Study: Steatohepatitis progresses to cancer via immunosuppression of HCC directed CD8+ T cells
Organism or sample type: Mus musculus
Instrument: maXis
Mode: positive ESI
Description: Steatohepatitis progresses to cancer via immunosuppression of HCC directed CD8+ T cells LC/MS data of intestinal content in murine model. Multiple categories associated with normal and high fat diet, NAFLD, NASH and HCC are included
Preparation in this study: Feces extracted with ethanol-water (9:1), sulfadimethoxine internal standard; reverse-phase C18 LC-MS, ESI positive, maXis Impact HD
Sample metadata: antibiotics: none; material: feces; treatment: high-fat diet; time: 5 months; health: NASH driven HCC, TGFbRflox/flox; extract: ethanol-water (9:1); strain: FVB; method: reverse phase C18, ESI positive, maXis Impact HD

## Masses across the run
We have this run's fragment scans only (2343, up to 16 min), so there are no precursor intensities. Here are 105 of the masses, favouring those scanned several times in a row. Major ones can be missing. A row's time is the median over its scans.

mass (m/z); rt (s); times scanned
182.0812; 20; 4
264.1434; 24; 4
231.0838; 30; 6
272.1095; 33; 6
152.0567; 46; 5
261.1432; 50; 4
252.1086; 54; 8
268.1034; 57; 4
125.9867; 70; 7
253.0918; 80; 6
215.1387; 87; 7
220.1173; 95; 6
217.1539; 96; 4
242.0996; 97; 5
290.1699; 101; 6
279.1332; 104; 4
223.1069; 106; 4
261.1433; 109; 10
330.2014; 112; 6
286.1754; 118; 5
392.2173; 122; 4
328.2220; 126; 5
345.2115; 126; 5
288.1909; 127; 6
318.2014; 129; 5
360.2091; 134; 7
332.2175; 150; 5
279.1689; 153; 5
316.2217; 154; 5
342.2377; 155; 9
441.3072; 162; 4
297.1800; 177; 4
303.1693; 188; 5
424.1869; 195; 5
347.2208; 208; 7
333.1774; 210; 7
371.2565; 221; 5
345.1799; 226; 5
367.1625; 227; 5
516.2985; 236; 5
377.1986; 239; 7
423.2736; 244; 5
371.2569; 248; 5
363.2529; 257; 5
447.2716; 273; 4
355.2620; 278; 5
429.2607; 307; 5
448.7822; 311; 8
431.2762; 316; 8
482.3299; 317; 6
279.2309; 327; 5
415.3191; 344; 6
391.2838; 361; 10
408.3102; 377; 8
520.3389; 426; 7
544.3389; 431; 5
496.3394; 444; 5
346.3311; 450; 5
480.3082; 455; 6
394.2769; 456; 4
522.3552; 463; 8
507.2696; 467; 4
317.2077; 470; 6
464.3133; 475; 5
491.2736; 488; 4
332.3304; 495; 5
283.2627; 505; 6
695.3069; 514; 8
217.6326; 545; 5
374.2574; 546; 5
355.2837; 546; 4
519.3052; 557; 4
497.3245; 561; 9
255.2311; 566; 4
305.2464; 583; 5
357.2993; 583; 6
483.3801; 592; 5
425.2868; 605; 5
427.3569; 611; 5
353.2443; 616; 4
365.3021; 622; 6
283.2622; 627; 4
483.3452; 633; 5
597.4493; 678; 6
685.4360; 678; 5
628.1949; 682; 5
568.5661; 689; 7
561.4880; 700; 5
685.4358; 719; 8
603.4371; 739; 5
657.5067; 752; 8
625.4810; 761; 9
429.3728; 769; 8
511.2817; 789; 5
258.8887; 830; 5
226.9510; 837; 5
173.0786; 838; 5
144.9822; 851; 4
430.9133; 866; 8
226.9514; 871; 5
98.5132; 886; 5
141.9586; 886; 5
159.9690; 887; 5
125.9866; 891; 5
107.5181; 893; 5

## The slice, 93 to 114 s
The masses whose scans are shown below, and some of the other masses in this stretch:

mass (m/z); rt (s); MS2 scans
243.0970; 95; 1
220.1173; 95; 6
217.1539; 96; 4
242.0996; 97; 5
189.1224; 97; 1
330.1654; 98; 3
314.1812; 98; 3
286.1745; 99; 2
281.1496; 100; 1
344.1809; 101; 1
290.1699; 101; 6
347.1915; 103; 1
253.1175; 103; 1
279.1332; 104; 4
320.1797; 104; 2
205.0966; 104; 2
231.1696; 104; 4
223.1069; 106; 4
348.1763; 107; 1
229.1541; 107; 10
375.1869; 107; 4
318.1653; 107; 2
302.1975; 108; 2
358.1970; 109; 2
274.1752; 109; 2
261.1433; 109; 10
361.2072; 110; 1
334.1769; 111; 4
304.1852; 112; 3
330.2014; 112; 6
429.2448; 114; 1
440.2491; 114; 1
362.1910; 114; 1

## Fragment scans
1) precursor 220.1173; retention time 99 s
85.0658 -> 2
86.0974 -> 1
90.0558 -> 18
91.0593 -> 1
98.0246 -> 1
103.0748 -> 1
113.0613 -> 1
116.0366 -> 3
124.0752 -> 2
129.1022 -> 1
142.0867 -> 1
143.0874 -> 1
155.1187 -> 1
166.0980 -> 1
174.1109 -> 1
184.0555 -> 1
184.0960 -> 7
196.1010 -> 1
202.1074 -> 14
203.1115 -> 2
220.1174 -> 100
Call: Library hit: pantothenic acid; C9H17NO5; [M+H]+; CC(C)(CO)C(O)C(=O)NCCC(=O)O.

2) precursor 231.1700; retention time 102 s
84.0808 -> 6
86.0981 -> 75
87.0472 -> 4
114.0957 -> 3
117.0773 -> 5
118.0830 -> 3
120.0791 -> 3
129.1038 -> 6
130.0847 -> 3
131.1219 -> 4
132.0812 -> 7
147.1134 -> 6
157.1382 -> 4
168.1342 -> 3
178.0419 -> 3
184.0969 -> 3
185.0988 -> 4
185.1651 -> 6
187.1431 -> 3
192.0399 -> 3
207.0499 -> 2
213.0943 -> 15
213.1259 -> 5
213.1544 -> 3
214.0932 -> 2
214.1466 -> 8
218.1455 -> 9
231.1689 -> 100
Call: Ion formula C11H23N2O3+; adduct and structure open. A better scan would help confirm this.

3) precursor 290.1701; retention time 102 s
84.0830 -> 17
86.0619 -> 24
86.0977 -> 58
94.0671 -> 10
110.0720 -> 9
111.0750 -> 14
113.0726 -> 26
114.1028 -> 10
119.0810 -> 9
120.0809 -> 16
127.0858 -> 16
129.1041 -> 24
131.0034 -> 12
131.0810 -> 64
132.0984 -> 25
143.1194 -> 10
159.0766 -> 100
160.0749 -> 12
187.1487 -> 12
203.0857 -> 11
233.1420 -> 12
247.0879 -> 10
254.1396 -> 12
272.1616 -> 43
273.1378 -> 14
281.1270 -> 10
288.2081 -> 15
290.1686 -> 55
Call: Peaks explained: 272.1616 C12H22N3O4+, 160.0749 C10H10NO+, 159.0766 C6H11N2O3+, 131.0810 C5H11N2O2+, 127.0858 C6H11N2O+, 120.0809 C8H10N+. Likely formula C12H23N3O5 ([M+H]+, ion C12H24N3O5+).

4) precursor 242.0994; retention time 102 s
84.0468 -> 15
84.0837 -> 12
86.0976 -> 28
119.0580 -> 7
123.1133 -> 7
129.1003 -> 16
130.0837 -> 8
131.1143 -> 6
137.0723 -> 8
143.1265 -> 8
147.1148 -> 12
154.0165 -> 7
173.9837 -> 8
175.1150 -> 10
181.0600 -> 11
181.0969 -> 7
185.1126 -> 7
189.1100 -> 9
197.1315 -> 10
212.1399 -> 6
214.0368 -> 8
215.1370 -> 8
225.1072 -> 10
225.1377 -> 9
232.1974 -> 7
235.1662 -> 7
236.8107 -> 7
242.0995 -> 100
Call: Elutes with scan 1, and the two masses fit one molecule, C9H17NO5, as [M+H]+ there and [M+Na]+ here. That would make the ion C9H17NNaO5+.

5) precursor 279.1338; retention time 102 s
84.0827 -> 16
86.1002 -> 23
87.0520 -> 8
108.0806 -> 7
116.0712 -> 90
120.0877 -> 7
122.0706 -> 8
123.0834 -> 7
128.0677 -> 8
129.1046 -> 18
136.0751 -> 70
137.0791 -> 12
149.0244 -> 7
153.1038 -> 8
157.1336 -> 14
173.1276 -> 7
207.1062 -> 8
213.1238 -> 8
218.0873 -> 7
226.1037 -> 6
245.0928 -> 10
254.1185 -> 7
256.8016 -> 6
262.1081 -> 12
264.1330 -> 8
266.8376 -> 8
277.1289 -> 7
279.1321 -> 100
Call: Neutral losses: NH3 to 262.1081. Peaks explained: 262.1081 C14H16NO4+, 245.0928 C13H13N2O3+, 136.0751 C8H10NO+, 116.0712 C5H10NO2+. [M+H]+ of C14H18N2O4; probably tyrosyl-proline, NC(Cc1ccc(O)cc1)C(=O)N1CCCC1C(=O)O or a near isomer. Likely class: Carboxylic acids and derivatives.
Chance of each structure for C14H18N2O4 [M+H]+:
0.43 tyrosyl-proline, NC(Cc1ccc(O)cc1)C(=O)N1CCCC1C(=O)O
0.57 something else

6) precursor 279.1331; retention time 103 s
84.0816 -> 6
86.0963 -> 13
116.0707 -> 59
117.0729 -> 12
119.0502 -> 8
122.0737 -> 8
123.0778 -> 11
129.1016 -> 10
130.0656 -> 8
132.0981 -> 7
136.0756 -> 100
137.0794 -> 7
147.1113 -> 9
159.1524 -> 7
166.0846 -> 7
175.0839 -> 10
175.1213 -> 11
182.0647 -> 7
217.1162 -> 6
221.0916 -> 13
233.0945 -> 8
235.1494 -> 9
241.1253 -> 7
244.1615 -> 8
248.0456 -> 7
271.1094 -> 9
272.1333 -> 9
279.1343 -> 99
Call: Peaks explained: 136.0756 C8H10NO+, 116.0707 C5H10NO2+. [M+H]+ of C14H18N2O4; a weak lead is tyrosyl-proline, NC(Cc1ccc(O)cc1)C(=O)N1CCCC1C(=O)O or something close to it.
Chance of each structure for C14H18N2O4 [M+H]+:
0.22 tyrosyl-proline, NC(Cc1ccc(O)cc1)C(=O)N1CCCC1C(=O)O
0.78 something else

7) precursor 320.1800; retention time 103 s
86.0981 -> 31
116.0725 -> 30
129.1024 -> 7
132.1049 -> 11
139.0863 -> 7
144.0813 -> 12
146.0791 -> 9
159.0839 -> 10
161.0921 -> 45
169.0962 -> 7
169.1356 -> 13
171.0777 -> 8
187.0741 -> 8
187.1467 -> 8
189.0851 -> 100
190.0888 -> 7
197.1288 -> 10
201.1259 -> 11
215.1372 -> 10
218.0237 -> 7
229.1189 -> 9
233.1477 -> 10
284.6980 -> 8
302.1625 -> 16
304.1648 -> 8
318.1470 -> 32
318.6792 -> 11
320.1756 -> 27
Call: Best ion formula, uncertain: C13H26N3O6+. A better scan would help confirm this.

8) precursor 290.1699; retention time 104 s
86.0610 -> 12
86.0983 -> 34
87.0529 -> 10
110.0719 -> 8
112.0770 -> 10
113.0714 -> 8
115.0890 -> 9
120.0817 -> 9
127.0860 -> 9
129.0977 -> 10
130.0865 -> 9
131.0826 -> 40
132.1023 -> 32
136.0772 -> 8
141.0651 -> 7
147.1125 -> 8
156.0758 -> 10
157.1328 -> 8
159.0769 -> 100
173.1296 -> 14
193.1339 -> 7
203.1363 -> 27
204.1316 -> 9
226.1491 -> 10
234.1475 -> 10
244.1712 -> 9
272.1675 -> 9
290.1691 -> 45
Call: Assigned ions: 159.0769 C6H11N2O3+, 132.1023 C6H14NO2+, 131.0826 C5H11N2O2+. Best ion formula, uncertain: C12H24N3O5+.
Chance of each structure for C12H23N3O5 [M+H]+:
0.19 Ser-Ala-Leu, CC(C)CC(NC(=O)C(C)NC(=O)C(N)CO)C(=O)O
0.05 Gly-Thr-Leu, CC(C)CC(NC(=O)C(NC(=O)CN)C(C)O)C(=O)O
0.04 Ala-Ser-Ile, CCC(C)C(NC(=O)C(CO)NC(=O)C(C)N)C(=O)O
0.03 Gly-Thr-Ile, CCC(C)C(NC(=O)C(NC(=O)CN)C(C)O)C(=O)O
0.69 something else

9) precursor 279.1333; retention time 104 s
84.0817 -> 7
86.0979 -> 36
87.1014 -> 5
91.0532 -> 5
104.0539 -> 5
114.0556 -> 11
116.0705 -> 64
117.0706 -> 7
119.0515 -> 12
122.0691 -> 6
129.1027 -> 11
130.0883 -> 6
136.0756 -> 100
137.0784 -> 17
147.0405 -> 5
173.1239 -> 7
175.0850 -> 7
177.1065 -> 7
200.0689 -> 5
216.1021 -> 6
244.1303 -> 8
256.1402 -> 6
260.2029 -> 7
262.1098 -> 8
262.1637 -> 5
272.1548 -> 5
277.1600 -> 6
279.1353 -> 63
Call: Assigned ions: 136.0756 C8H10NO+, 129.1027 C6H13N2O+, 117.0706 C9H9+, 116.0705 C5H10NO2+, 114.0556 C5H8NO2+, 84.0817 C5H10N+. [M+H]+ of C14H18N2O4; probably tyrosyl-proline, NC(Cc1ccc(O)cc1)C(=O)N1CCCC1C(=O)O or a near isomer. Likely class: Carboxylic acids and derivatives.
Chance of each structure for C14H18N2O4 [M+H]+:
0.43 tyrosyl-proline, NC(Cc1ccc(O)cc1)C(=O)N1CCCC1C(=O)O
0.57 something else

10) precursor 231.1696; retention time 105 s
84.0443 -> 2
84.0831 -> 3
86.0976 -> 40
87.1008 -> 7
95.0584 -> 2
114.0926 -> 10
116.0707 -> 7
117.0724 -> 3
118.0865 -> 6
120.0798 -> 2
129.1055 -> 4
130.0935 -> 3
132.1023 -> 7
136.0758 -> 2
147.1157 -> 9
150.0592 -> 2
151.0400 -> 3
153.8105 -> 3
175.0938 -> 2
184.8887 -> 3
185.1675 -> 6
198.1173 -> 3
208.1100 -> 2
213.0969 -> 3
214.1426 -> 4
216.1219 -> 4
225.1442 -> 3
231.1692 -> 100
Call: Likely formula C11H22N2O3 ([M+H]+, ion C11H23N2O3+). Likely class: Carboxylic acids and derivatives. A better scan would help confirm this.

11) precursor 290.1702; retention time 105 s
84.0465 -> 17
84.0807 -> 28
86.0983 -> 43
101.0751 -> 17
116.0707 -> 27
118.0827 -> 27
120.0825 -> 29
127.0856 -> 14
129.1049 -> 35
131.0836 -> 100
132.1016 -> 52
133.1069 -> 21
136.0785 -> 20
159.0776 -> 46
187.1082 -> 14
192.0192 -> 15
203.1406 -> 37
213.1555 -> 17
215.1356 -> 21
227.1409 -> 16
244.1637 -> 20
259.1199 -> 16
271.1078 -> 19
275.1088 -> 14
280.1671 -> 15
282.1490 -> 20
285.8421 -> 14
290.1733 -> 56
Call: Neutral losses: CH2O2 to 244.1637. Fragments: 132.1016 C6H14NO2+, 116.0707 C5H10NO2+, 84.0807 C5H10N+. Likely formula C12H23N3O5 ([M+H]+, ion C12H24N3O5+).

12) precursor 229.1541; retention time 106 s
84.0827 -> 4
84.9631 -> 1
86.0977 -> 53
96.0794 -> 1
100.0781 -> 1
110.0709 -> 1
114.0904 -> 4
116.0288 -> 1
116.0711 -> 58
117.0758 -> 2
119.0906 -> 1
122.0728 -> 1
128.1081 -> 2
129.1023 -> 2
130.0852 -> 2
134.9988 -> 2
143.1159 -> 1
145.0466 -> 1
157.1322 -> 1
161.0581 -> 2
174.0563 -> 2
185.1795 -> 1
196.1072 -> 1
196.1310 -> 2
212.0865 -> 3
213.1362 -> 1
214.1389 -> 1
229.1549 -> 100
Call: Likely formula C11H20N2O3 ([M+H]+, ion C11H21N2O3+). A better scan would help confirm this.

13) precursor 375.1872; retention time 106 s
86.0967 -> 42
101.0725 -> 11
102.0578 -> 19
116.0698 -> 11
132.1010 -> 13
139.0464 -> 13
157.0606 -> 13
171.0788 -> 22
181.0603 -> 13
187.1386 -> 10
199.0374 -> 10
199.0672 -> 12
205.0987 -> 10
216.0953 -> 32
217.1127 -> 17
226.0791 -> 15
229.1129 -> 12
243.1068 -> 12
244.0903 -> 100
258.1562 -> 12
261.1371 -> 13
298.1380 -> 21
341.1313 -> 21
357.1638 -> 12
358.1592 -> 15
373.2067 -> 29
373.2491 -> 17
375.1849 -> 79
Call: Neutral losses: NH3 to 358.1592. Ion formula C15H27N4O7+; adduct and structure open. A better scan would help confirm this.

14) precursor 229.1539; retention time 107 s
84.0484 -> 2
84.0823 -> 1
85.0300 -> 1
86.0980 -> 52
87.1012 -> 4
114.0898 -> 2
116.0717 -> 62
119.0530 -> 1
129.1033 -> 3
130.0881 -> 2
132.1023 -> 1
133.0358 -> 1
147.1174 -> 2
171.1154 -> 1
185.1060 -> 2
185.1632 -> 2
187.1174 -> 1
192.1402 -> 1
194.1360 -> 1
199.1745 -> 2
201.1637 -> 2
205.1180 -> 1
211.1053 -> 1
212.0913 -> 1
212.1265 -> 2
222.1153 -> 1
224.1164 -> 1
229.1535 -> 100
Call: Ion formula C11H21N2O3+; adduct and structure open. A better scan would help confirm this.

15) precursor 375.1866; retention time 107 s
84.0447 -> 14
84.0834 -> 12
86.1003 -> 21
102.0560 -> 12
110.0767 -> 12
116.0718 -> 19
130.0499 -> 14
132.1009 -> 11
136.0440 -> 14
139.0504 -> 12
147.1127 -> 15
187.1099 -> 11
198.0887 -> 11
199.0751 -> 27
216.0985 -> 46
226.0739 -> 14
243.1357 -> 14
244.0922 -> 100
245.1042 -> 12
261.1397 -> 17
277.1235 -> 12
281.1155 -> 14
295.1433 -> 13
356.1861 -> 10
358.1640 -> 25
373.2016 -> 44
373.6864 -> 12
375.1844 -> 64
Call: Fragments: 244.0922 C9H14N3O5+, 216.0985 C8H14N3O4+, 199.0751 C13H11O2+, 147.1127 C6H15N2O2+. Best ion formula, uncertain: C15H27N4O7+.
Chance of each structure for C15H26N4O7 [M+H]+:
0.06 Asn-Glu-Ile, CCC(C)C(NC(=O)C(CCC(=O)O)NC(=O)C(N)CC(N)=O)C(=O)O
0.06 Asp-Gln-Leu, CC(C)CC(NC(=O)C(CCC(N)=O)NC(=O)C(N)CC(=O)O)C(=O)O
0.04 CC(C)CC(NC(=O)C(CCC(=O)O)NC(=O)C(C)NC(N)=O)C(=O)O (in silico)
0.84 something else

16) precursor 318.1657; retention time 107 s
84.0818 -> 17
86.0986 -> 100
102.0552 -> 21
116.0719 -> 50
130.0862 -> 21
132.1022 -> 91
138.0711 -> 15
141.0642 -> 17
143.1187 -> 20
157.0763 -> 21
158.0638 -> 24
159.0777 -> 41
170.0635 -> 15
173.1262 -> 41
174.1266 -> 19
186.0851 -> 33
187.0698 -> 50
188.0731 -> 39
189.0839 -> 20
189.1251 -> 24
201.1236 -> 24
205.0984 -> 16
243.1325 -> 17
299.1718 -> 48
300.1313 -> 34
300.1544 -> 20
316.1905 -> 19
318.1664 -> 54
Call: Neutral losses: H2O to 300.1544, C2H5NO2 to 243.1325, C5H7NO3 to 189.1251. Assigned ions: 300.1544 C13H22N3O5+, 201.1236 C9H17N2O3+, 157.0763 C10H9N2+, 132.1022 C6H14NO2+, 130.0862 C6H12NO2+, 102.0552 C4H8NO2+. Best ion formula, uncertain: C13H24N3O6+.

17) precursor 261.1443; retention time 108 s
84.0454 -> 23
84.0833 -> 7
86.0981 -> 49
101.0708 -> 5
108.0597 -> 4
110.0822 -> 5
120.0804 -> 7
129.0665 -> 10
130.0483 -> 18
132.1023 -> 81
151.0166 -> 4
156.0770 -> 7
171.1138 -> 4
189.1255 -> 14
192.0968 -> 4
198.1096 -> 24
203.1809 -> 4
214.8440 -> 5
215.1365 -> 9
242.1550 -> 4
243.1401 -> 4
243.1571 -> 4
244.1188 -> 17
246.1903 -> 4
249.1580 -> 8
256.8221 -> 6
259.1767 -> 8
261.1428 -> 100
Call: Neutral losses: NH3 to 244.1188, C5H7NO3 to 132.1023. Assigned ions: 244.1188 C11H18NO5+, 132.1023 C6H14NO2+, 129.0665 C5H9N2O2+, 120.0804 C8H10N+, 101.0708 C4H9N2O+, 84.0454 C4H6NO+. [M+H]+ of C11H20N2O5; a weak lead is gamma-Glutamylleucine, CC(C)CC(NC(=O)CCC(N)C(=O)O)C(=O)O or something close to it. Likely class: Carboxylic acids and derivatives.
Chance of each structure for C11H20N2O5 [M+H]+:
0.32 gamma-Glutamylleucine, CC(C)CC(NC(=O)CCC(N)C(=O)O)C(=O)O
0.30 gamma-Glu-Ile, CCC(C)C(NC(=O)CCC(N)C(=O)O)C(=O)O
0.06 2-[[(4S)-4-amino-4-carboxybutanoyl]amino]hexanoic acid, CCCCC(NC(=O)CCC(N)C(=O)O)C(=O)O
0.32 something else

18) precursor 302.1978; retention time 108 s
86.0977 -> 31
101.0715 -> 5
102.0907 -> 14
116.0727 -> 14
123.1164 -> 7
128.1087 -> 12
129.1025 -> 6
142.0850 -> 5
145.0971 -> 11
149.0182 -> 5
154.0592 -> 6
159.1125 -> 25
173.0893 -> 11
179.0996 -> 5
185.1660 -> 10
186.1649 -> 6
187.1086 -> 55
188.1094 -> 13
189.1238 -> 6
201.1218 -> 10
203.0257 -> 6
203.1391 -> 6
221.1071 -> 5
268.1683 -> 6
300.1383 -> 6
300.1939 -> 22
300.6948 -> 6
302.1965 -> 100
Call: Fragments with one fitting formula: 123.1164 C9H15+, 101.0715 C4H9N2O+.

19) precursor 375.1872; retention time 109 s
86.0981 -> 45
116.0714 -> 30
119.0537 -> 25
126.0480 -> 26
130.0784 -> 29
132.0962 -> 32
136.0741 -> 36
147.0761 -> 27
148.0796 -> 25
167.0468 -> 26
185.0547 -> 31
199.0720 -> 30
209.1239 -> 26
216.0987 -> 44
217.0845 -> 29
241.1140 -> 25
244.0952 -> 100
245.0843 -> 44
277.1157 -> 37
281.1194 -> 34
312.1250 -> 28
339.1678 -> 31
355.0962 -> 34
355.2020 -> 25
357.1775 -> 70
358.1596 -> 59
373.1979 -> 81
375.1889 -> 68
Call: Neutral losses: NH3 to 358.1596, H2O to 357.1775, 2 H2O to 339.1678. Likely formula C15H26N4O7 ([M+H]+, ion C15H27N4O7+). A better scan would help confirm this.

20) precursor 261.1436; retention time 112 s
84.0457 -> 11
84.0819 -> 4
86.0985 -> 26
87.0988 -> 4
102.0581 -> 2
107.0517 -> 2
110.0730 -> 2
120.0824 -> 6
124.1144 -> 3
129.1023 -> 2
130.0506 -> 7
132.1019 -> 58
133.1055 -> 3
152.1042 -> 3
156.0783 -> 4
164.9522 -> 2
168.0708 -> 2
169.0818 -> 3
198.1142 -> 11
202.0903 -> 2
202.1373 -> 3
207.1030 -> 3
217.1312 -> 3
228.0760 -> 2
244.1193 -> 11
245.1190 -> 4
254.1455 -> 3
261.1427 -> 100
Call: Neutral losses: C5H7NO3 to 132.1019. [M+H]+ of C11H20N2O5; a weak lead is gamma-Glutamylleucine, CC(C)CC(NC(=O)CCC(N)C(=O)O)C(=O)O or something close to it. Likely class: Carboxylic acids and derivatives. A better scan would help confirm this.
Chance of each structure for C11H20N2O5 [M+H]+:
0.35 gamma-Glutamylleucine, CC(C)CC(NC(=O)CCC(N)C(=O)O)C(=O)O
0.22 gamma-Glu-Ile, CCC(C)C(NC(=O)CCC(N)C(=O)O)C(=O)O
0.10 2-[[(4S)-4-amino-4-carboxybutanoyl]amino]hexanoic acid, CCCCC(NC(=O)CCC(N)C(=O)O)C(=O)O
0.33 something else

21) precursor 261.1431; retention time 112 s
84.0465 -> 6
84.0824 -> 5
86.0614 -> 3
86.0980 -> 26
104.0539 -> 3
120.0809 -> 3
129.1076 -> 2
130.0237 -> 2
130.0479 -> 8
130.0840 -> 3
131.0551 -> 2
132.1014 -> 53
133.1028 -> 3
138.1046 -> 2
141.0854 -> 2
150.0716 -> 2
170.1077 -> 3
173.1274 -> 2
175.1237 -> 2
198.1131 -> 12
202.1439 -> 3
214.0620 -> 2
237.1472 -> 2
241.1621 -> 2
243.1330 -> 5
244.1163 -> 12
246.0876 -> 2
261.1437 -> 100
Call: Neutral losses: NH3 to 244.1163, C5H7NO3 to 132.1014. [M+H]+ of C11H20N2O5; a weak lead is gamma-Glutamylleucine, CC(C)CC(NC(=O)CCC(N)C(=O)O)C(=O)O or something close to it. A better scan would help confirm this.
Chance of each structure for C11H20N2O5 [M+H]+:
0.37 gamma-Glutamylleucine, CC(C)CC(NC(=O)CCC(N)C(=O)O)C(=O)O
0.17 gamma-Glu-Ile, CCC(C)C(NC(=O)CCC(N)C(=O)O)C(=O)O
0.05 2-[[(4S)-4-amino-4-carboxybutanoyl]amino]hexanoic acid, CCCCC(NC(=O)CCC(N)C(=O)O)C(=O)O
0.03 Glu-Leu, CC(C)CC(NC(=O)C(N)CCC(=O)O)C(=O)O
0.38 something else

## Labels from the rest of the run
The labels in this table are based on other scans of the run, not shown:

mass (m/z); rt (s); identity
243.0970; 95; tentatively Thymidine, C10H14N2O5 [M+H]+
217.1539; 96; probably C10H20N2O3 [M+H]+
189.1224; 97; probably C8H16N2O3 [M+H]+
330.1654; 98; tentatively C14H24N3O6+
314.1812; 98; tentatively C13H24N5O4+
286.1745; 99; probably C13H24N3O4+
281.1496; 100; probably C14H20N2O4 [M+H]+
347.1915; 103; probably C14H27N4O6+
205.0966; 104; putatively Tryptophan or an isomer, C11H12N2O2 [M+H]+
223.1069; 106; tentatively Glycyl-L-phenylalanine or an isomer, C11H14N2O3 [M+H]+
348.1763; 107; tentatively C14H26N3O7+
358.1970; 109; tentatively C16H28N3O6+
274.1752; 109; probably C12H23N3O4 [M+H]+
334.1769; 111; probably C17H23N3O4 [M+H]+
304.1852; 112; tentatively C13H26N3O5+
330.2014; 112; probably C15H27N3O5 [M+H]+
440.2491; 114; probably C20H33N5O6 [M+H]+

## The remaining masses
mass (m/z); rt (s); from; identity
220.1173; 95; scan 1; putatively pantothenic acid, C9H17NO5 [M+H]+
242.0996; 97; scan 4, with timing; probably [M+Na]+ of the molecule that gives 220.1173 (putatively pantothenic acid)
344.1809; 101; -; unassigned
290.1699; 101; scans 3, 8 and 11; probably C12H23N3O5 [M+H]+
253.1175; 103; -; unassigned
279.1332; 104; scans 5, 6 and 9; likely tyrosyl-proline or an isomer, C14H18N2O4 [M+H]+
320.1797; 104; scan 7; tentatively C13H26N3O6+
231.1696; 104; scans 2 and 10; probably C11H22N2O3 [M+H]+
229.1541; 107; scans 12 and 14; probably C11H20N2O3 [M+H]+
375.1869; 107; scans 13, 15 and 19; probably C15H26N4O7 [M+H]+
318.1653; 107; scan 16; tentatively C13H24N3O6+
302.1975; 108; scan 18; unassigned
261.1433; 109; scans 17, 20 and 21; tentatively gamma-Glutamylleucine or an isomer, C11H20N2O5 [M+H]+
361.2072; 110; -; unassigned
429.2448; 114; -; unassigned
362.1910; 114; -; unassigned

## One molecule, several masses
- At 95 s, 2 masses probably come from one molecule, putatively pantothenic acid (C9H17NO5): 220.1173 [M+H]+ and 242.0996 [M+Na]+.